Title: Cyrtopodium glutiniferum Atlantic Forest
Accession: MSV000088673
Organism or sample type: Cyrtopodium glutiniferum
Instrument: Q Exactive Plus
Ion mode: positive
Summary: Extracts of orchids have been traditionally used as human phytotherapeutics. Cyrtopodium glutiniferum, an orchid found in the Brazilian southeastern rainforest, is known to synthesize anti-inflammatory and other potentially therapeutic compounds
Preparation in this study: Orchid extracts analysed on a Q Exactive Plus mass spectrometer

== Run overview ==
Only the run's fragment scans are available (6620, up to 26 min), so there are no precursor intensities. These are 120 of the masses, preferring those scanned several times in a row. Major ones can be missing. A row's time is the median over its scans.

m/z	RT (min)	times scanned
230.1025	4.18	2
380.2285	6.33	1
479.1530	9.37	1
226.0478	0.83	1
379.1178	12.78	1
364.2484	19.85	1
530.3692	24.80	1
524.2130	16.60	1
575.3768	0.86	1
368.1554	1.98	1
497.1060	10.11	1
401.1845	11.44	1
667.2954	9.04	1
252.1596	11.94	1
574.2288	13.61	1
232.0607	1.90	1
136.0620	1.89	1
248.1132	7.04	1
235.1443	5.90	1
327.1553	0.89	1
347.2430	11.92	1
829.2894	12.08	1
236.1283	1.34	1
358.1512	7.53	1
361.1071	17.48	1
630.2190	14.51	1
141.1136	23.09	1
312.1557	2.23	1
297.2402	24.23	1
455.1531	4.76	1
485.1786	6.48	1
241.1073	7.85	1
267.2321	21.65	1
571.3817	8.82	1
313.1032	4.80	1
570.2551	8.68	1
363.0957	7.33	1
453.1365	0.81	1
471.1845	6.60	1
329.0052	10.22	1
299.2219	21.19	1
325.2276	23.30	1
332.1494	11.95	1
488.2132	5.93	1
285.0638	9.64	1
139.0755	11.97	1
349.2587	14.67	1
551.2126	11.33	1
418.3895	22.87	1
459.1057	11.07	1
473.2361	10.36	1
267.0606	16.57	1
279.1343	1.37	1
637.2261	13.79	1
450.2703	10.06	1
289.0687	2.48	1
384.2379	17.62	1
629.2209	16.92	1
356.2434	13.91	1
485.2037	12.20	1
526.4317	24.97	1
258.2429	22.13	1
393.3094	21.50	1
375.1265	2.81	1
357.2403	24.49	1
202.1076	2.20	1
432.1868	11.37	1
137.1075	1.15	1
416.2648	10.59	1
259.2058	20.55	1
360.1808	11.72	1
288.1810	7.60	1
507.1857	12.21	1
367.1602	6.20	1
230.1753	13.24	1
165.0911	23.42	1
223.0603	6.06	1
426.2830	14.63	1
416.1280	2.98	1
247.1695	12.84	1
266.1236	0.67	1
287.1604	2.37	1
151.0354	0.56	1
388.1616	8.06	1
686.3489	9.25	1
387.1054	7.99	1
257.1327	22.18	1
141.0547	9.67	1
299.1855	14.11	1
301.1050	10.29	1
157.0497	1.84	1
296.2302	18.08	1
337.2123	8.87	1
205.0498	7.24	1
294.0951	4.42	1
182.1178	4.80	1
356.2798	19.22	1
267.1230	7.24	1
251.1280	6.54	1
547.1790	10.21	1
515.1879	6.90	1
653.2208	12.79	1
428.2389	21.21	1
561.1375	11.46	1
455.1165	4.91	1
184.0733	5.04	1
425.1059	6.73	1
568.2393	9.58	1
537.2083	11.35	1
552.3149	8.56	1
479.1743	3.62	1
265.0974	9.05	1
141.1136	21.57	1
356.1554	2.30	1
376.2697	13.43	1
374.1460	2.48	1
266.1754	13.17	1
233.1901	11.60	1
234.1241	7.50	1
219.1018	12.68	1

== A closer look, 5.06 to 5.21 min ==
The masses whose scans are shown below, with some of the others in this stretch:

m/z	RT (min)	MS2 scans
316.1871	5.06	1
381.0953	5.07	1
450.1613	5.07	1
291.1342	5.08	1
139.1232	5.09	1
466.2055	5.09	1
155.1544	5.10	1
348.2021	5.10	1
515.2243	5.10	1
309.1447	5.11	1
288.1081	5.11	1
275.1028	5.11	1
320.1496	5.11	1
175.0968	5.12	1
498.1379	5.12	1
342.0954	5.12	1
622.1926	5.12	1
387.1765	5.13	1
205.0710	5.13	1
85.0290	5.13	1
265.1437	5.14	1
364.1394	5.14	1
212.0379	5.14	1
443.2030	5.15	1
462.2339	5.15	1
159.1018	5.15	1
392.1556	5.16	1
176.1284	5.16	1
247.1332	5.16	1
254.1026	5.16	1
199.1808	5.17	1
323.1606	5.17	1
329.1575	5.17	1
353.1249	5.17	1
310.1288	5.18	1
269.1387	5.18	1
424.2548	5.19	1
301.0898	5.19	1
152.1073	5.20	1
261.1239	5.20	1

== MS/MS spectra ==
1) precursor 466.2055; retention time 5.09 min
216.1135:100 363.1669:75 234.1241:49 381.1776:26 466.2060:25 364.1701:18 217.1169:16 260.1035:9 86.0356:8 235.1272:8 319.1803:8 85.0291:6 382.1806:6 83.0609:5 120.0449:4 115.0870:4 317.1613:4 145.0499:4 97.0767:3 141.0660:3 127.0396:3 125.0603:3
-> Low-mass fragments fit 85.0291 C4H5O2+, 83.0609 C4H7N2+.

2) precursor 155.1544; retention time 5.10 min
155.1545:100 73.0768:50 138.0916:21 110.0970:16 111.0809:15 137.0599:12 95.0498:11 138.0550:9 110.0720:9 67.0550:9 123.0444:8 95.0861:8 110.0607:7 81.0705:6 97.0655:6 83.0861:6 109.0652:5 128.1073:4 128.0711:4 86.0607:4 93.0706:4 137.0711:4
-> Tentative composition C9H19N2+. The call may need more than this one scan.

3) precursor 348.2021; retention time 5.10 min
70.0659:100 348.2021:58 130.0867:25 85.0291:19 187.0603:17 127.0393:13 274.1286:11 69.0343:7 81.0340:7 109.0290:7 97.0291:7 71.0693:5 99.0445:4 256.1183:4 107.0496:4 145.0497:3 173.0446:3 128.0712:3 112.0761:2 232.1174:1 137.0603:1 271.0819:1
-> Tentative composition C16H30NO7+.
Peak formulas, by exact mass:
- 348.2021 precursor
- 187.0603 C8H11O5+
- 130.0867 C6H12NO2+
- 127.0393 C6H7O3+
- 109.0290 C6H5O2+
- 99.0445 C5H7O2+
- 97.0291 C5H5O2+
- 85.0291 C4H5O2+
- 81.0340 C5H5O+
- 70.0659 C4H8N+
- 69.0343 C4H5O+

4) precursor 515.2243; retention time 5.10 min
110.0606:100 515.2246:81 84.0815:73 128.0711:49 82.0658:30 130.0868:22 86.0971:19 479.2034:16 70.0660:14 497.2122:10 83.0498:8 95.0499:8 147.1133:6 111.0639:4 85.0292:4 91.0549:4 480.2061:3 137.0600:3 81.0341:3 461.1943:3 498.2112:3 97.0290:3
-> Formula candidates: C23H35N2O11+ 0.82. If C23H35N2O11+: fragments: 479.2034 C23H31N2O9+, 147.1133 C6H15N2O2+, 130.0868 C6H12NO2+, 128.0711 C6H10NO2+, 110.0606 C6H8NO+, 95.0499 C6H7O+, 86.0971 C5H12N+, 84.0815 C5H10N+, 83.0498 C5H7O+, 82.0658 C5H8N+, 70.0660 C4H8N+.

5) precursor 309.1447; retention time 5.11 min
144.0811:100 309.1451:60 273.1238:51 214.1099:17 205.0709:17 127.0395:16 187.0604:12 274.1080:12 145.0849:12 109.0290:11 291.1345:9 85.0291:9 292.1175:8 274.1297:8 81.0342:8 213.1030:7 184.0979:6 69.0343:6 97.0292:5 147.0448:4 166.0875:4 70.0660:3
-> Tentative composition C15H21N2O5+.
Peak formulas, by exact mass:
- 309.1451 precursor
- 291.1345 C15H19N2O4+ (loss of H2O)
- 274.1080 C15H16NO4+ (loss of H2O + NH3)
- 273.1238 C15H17N2O3+ (loss of 2 H2O)
- 213.1030 C13H13N2O+
- 187.0604 C8H11O5+
- 184.0979 C9H14NO3+
- 166.0875 C9H12NO2+
- 147.0448 C9H7O2+
- 144.0811 C10H10N+
- 127.0395 C6H7O3+
- 109.0290 C6H5O2+
- 97.0292 C5H5O2+
- 85.0291 C4H5O2+
- 81.0342 C5H5O+
- 69.0343 C4H5O+

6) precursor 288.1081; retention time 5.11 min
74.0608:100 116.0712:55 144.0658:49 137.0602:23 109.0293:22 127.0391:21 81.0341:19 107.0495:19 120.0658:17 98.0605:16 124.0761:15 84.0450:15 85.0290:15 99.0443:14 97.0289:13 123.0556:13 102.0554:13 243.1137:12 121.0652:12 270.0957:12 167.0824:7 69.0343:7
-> Ion formula C12H18NO7+; adduct and structure open.
Peak formulas, by exact mass:
- 144.0658 C6H10NO3+
- 137.0602 C8H9O2+
- 127.0391 C6H7O3+
- 124.0761 C7H10NO+
- 121.0652 C8H9O+
- 120.0658 C4H10NO3+
- 116.0712 C5H10NO2+
- 109.0293 C6H5O2+
- 107.0495 C7H7O+
- 102.0554 C4H8NO2+
- 99.0443 C5H7O2+
- 98.0605 C5H8NO+
- 97.0289 C5H5O2+
- 85.0290 C4H5O2+
- 84.0450 C4H6NO+
- 81.0341 C5H5O+
- 74.0608 C3H8NO+
- 69.0343 C4H5O+

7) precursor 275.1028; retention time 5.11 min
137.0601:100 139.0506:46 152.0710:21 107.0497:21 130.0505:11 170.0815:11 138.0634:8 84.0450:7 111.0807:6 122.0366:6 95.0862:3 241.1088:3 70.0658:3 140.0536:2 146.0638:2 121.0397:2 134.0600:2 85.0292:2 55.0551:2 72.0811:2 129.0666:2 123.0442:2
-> C14H15N2O4+; most likely C14H14N2O4 as [M+H]+. No structure assigned.
Peak formulas, by exact mass:
- 170.0815 C8H12NO3+
- 152.0710 C8H10NO2+
- 139.0506 C6H7N2O2+
- 137.0601 C8H9O2+
- 130.0505 C5H8NO3+
- 111.0807 C7H11O+
- 107.0497 C7H7O+
- 84.0450 C4H6NO+

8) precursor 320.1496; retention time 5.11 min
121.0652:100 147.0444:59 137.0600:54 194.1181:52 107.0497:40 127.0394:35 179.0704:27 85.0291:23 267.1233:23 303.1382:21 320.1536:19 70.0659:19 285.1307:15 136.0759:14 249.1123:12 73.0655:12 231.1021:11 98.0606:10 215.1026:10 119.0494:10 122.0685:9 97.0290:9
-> C17H22NO5+; most likely C17H21NO5 as [M+H]+. No structure assigned.
Peak formulas, by exact mass:
- 320.1536 precursor
- 267.1233 C14H19O5+ (loss of C3H3N)
- 249.1123 C14H17O4+ (loss of C3H5NO)
- 231.1021 C14H15O3+ (loss of C3H7NO2)
- 194.1181 C11H16NO2+
- 179.0704 C10H11O3+
- 147.0444 C9H7O2+
- 137.0600 C8H9O2+
- 136.0759 C8H10NO+
- 127.0394 C6H7O3+
- 121.0652 C8H9O+
- 119.0494 C8H7O+
- 107.0497 C7H7O+
- 98.0606 C5H8NO+
- 97.0290 C5H5O2+
- 85.0291 C4H5O2+
- 73.0655 C4H9O+
- 70.0659 C4H8N+

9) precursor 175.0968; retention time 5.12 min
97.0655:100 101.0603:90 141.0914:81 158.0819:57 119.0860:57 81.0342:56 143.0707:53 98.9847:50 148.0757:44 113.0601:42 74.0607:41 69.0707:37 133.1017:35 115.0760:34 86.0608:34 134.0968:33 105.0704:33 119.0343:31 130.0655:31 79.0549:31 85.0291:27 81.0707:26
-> Losses from the precursor: CH4O to 143.0707, C4H8 to 119.0343, C2H4O2 to 115.0760. Low-mass fragments fit 143.0707 C7H11O3+, 141.0914 C8H13O2+, 130.0655 C9H8N+, 119.0343 C4H7O4+, 115.0760 C6H11O2+, 113.0601 C6H9O2+, 101.0603 C5H9O2+, 97.0655 C6H9O+, 85.0291 C4H5O2+, 81.0707 C6H9+.

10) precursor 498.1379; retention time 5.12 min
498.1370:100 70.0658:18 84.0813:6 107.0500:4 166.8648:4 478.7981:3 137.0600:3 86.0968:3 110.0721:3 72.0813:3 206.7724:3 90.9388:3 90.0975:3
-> Low-mass fragments fit 110.0721 C5H8N3+, 107.0500 C7H7O+, 86.0968 C5H12N+, 84.0813 C5H10N+, 72.0813 C4H10N+, 70.0658 C4H8N+.

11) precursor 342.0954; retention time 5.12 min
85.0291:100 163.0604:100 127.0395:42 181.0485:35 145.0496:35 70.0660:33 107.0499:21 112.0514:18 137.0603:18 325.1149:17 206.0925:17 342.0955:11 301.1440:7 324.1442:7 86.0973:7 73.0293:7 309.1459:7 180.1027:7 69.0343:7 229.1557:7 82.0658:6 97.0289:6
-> Low-mass fragments fit 137.0603 C8H9O2+, 127.0395 C6H7O3+, 112.0514 C4H6N3O+, 107.0499 C7H7O+, 97.0289 C5H5O2+, 85.0291 C4H5O2+, 82.0658 C5H8N+.

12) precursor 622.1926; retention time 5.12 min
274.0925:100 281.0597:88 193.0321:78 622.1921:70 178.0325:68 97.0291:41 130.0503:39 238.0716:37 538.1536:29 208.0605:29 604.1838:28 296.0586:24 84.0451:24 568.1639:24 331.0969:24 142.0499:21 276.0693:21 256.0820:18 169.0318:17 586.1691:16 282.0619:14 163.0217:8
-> Losses from the precursor: H2O to 604.1838, 3 H2O to 568.1639. Low-mass fragments fit 130.0503 C5H8NO3+, 97.0291 C5H5O2+, 84.0451 C4H6NO+.

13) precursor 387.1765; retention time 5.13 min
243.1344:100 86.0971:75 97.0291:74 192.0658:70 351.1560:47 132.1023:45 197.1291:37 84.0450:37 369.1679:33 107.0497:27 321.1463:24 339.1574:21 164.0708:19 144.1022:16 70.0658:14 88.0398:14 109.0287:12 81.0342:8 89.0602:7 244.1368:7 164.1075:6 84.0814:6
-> Tentative composition C17H27N2O8+.
Peak formulas, by exact mass:
- 369.1679 C17H25N2O7+ (loss of H2O)
- 351.1560 C17H23N2O6+ (loss of 2 H2O)
- 339.1574 C16H23N2O6+ (loss of CH4O2)
- 321.1463 C16H21N2O5+
- 243.1344 C11H19N2O4+
- 197.1291 C10H17N2O2+
- 192.0658 C10H10NO3+
- 164.1075 C10H14NO+
- 164.0708 C9H10NO2+
- 144.1022 C7H14NO2+
- 132.1023 C6H14NO2+
- 109.0287 C6H5O2+
- 107.0497 C7H7O+
- 97.0291 C5H5O2+
- 89.0602 C4H9O2+
- 88.0398 C3H6NO2+
- 86.0971 C5H12N+
- 84.0814 C5H10N+
- 84.0450 C4H6NO+
- 81.0342 C5H5O+
- 70.0658 C4H8N+

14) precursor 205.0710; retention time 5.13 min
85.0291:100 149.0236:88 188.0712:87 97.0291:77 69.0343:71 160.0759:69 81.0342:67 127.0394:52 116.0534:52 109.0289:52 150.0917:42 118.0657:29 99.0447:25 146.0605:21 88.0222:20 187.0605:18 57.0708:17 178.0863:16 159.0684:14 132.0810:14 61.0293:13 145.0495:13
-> Ion formula C8H13O6+; adduct and structure open.
Peak formulas, by exact mass:
- 187.0605 C8H11O5+ (loss of H2O)
- 145.0495 C6H9O4+ (loss of C2H4O2)
- 127.0394 C6H7O3+ (loss of C2H6O3)
- 109.0289 C6H5O2+
- 99.0447 C5H7O2+
- 97.0291 C5H5O2+
- 85.0291 C4H5O2+
- 81.0342 C5H5O+
- 69.0343 C4H5O+
- 61.0293 C2H5O2+
- 57.0708 C4H9+

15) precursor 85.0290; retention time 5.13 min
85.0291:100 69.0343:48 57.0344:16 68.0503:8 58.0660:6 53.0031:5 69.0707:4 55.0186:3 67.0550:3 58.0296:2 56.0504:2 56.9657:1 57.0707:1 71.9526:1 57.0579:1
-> Tentative composition C4H5O2+.

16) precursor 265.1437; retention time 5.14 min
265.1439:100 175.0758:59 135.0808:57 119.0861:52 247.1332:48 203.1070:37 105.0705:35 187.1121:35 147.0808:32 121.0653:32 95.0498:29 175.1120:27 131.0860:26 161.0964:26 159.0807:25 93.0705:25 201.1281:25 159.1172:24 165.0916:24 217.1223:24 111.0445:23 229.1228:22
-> Ion formula C15H21O4+; adduct and structure open.
Peak formulas, by exact mass:
- 265.1439 precursor
- 247.1332 C15H19O3+ (loss of H2O)
- 229.1228 C15H17O2+ (loss of 2 H2O)
- 217.1223 C14H17O2+ (loss of CH4O2)
- 203.1070 C13H15O2+ (loss of C2H6O2)
- 201.1281 C14H17O+ (loss of CH2O2 + H2O)
- 187.1121 C13H15O+ (loss of C2H6O3)
- 175.1120 C12H15O+ (loss of C3H6O3)
- 175.0758 C11H11O2+ (loss of C4H10O2)
- 165.0916 C10H13O2+
- 161.0964 C11H13O+
- 159.1172 C12H15+
- 159.0807 C11H11O+
- 147.0808 C10H11O+
- 135.0808 C9H11O+
- 131.0860 C10H11+
- 121.0653 C8H9O+
- 119.0861 C9H11+
- 111.0445 C6H7O2+
- 105.0705 C8H9+
- 95.0498 C6H7O+
- 93.0705 C7H9+

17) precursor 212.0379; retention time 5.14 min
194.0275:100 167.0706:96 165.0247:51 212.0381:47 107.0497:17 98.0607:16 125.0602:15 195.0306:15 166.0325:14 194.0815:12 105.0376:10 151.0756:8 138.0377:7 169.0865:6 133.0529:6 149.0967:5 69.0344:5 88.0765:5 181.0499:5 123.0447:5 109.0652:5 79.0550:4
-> Tentative composition C9H10NO3S+. The call may need more than this one scan.
Peak formulas, by exact mass:
- 212.0381 precursor
- 194.0275 C9H8NO2S+ (loss of H2O)
- 166.0325 C8H8NOS+ (loss of CH2O2)
- 165.0247 C8H7NOS+•
- 138.0377 C7H8NS+ (loss of C2H2O3)
- 125.0602 C7H9O2+ (loss of C2HNOS)
- 123.0447 C7H7O2+ (loss of C2H3NOS)
- 109.0652 C7H9O+
- 107.0497 C7H7O+
- 98.0607 C5H8NO+
- 79.0550 C6H7+
- 69.0344 C4H5O+

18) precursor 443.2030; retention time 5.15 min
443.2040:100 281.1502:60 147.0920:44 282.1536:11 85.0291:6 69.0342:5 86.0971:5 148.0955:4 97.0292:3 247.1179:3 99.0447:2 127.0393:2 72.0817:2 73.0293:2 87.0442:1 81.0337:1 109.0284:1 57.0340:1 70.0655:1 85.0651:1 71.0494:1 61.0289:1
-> Tentative composition C20H31N2O9+.
Peak formulas, by exact mass:
- 443.2040 precursor
- 281.1502 C14H21N2O4+
- 247.1179 C11H19O6+
- 147.0920 C9H11N2+
- 97.0292 C5H5O2+
- 86.0971 C5H12N+
- 85.0291 C4H5O2+
- 69.0342 C4H5O+

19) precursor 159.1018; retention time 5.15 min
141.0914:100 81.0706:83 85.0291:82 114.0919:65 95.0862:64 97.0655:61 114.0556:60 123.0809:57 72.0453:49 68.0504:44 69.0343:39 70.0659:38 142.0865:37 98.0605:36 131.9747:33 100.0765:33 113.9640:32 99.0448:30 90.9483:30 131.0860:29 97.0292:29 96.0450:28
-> Losses from the precursor: H2O to 141.0914, 2 H2O to 123.0809, CH2O2 + H2O to 95.0862. Low-mass fragments fit 141.0914 C8H13O2+, 114.0919 C6H12NO+, 114.0556 C5H8NO2+, 100.0765 C5H10NO+, 99.0448 C5H7O2+, 98.0605 C5H8NO+, 97.0655 C6H9O+, 95.0862 C7H11+, 85.0291 C4H5O2+, 81.0706 C6H9+.

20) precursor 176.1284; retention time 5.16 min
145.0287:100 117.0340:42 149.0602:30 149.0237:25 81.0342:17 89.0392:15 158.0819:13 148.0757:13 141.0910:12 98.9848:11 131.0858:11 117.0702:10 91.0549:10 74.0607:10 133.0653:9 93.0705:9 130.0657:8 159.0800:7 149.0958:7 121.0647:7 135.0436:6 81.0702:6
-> Tentative composition C8H18NO3+. Some main peaks are unassigned, so the spectrum may be mixed.

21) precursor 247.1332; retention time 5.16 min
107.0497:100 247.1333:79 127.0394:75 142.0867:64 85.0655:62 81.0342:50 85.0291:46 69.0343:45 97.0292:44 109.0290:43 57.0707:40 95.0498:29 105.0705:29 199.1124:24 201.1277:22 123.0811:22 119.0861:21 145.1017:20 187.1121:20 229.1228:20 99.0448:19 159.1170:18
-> Ion formula C15H19O3+; adduct and structure open.
Peak formulas, by exact mass:
- 247.1333 precursor
- 229.1228 C15H17O2+ (loss of H2O)
- 201.1277 C14H17O+ (loss of CH2O2)
- 199.1124 C14H15O+ (loss of CH4O2)
- 187.1121 C13H15O+ (loss of C2H4O2)
- 159.1170 C12H15+ (loss of C3H4O3)
- 145.1017 C11H13+
- 127.0394 C6H7O3+
- 123.0811 C8H11O+
- 119.0861 C9H11+
- 109.0290 C6H5O2+
- 107.0497 C7H7O+
- 105.0705 C8H9+
- 99.0448 C5H7O2+
- 97.0292 C5H5O2+
- 95.0498 C6H7O+
- 85.0655 C5H9O+
- 85.0291 C4H5O2+
- 81.0342 C5H5O+
- 69.0343 C4H5O+
- 57.0707 C4H9+

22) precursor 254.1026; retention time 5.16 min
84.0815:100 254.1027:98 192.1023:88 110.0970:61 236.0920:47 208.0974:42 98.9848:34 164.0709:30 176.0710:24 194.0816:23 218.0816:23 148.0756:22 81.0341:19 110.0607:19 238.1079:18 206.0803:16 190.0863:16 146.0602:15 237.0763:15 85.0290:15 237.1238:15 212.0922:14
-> Ion formula C12H16NO5+; adduct and structure open.
Peak formulas, by exact mass:
- 254.1027 precursor
- 237.0763 C12H13O5+ (loss of NH3)
- 236.0920 C12H14NO4+ (loss of H2O)
- 218.0816 C12H12NO3+ (loss of 2 H2O)
- 212.0922 C10H14NO4+ (loss of C2H2O)
- 208.0974 C11H14NO3+ (loss of CH2O2)
- 194.0816 C10H12NO3+ (loss of C2H4O2)
- 192.1023 C11H14NO2+ (loss of CH2O3)
- 190.0863 C11H12NO2+ (loss of CH2O2 + H2O)
- 176.0710 C10H10NO2+ (loss of C2H6O3)
- 164.0709 C9H10NO2+ (loss of C3H6O3)
- 148.0756 C9H10NO+
- 146.0602 C9H8NO+
- 110.0970 C7H12N+
- 110.0607 C6H8NO+
- 85.0290 C4H5O2+
- 84.0815 C5H10N+
- 81.0341 C5H5O+

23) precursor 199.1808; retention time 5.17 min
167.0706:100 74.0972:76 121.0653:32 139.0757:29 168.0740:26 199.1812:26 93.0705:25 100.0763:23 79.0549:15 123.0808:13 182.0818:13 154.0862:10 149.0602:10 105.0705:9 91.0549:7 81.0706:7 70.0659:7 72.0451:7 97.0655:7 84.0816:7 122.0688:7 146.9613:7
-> Ion formula C11H23N2O+; adduct and structure open. A better scan would help confirm this. Some main peaks are unassigned, so the spectrum may be mixed.

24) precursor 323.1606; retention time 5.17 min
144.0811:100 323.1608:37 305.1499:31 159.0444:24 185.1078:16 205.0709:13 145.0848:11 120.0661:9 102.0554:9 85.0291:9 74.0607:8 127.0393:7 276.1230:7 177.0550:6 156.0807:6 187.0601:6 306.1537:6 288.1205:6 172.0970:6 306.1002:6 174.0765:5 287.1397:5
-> C16H23N2O5+; most likely C16H22N2O5 as [M+H]+. No structure assigned.
Peak formulas, by exact mass:
- 323.1608 precursor
- 305.1499 C16H21N2O4+ (loss of H2O)
- 287.1397 C16H19N2O3+ (loss of 2 H2O)
- 187.0601 C8H11O5+
- 185.1078 C12H13N2+
- 177.0550 C10H9O3+
- 174.0765 C7H12NO4+
- 172.0970 C8H14NO3+
- 159.0444 C10H7O2+
- 156.0807 C11H10N+
- 144.0811 C10H10N+
- 127.0393 C6H7O3+
- 120.0661 C4H10NO3+
- 102.0554 C4H8NO2+
- 85.0291 C4H5O2+
- 74.0607 C3H8NO+

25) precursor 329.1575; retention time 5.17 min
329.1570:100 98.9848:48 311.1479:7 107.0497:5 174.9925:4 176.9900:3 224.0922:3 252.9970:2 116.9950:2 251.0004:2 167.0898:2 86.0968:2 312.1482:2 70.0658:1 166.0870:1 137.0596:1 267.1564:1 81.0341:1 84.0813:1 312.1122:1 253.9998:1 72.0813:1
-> Tentative composition C14H26NaO7+.
Peak formulas, by exact mass:
- 329.1570 precursor
- 311.1479 C14H24NaO6+ (loss of H2O)
- 107.0497 C7H7O+

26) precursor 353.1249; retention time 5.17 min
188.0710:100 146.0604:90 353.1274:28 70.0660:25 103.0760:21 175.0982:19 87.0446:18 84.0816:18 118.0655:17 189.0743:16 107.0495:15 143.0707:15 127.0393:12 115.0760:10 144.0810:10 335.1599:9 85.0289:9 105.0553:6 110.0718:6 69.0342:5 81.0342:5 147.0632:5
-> Formula candidates: C18H17N4O4+ 0.52. Top candidate: [M+H]+ of C18H16N4O4. If C18H17N4O4+: assigned ions: 188.0710 C11H10NO2+, 146.0604 C9H8NO+, 144.0810 C10H10N+, 143.0707 C7H11O3+, 127.0393 C6H7O3+, 118.0655 C8H8N+, 115.0760 C6H11O2+, 110.0718 C5H8N3+, 107.0495 C7H7O+, 105.0553 C4H9O3+, 87.0446 C4H7O2+, 85.0289 C4H5O2+, 84.0816 C5H10N+, 81.0342 C5H5O+, 70.0660 C4H8N+, 69.0342 C4H5O+.

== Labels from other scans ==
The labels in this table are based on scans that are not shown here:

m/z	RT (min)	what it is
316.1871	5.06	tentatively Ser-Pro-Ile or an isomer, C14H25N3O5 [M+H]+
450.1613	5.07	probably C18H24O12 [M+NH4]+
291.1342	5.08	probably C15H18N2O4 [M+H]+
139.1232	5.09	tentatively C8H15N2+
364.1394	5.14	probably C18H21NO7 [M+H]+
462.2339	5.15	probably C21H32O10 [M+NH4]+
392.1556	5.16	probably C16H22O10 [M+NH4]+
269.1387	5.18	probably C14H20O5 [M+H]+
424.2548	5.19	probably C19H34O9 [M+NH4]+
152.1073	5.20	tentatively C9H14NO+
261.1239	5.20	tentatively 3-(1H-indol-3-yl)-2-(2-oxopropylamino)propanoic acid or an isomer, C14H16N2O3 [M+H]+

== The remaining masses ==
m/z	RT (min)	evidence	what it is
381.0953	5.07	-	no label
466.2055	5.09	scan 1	no label
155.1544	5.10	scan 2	tentatively C9H19N2+
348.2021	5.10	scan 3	tentatively C16H30NO7+
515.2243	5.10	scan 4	no label
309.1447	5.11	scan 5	tentatively C15H21N2O5+
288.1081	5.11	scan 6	C12H18NO7+
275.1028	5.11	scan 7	probably C14H14N2O4 [M+H]+
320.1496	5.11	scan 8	probably C17H21NO5 [M+H]+
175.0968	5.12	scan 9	no label
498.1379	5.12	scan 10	no label
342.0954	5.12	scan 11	no label
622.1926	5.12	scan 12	no label
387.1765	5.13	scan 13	tentatively C17H27N2O8+
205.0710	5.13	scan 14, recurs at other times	C8H13O6+ (perhaps background, or a peak's tail)
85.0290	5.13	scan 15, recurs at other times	tentatively C4H5O2+ (perhaps background, or a peak's tail)
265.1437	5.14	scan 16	C15H21O4+
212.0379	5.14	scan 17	tentatively C9H10NO3S+
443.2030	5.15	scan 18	tentatively C20H31N2O9+
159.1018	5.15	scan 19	no label
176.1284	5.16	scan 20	tentatively C8H18NO3+ (the spectrum may be mixed)
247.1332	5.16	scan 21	C15H19O3+
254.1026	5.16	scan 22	C12H16NO5+
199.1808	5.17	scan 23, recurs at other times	probably C11H23N2O+ (the spectrum may be mixed) (perhaps background, or a peak's tail)
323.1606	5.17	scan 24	probably C16H22N2O5 [M+H]+
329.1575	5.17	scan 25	tentatively C14H26NaO7+
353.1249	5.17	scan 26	no label
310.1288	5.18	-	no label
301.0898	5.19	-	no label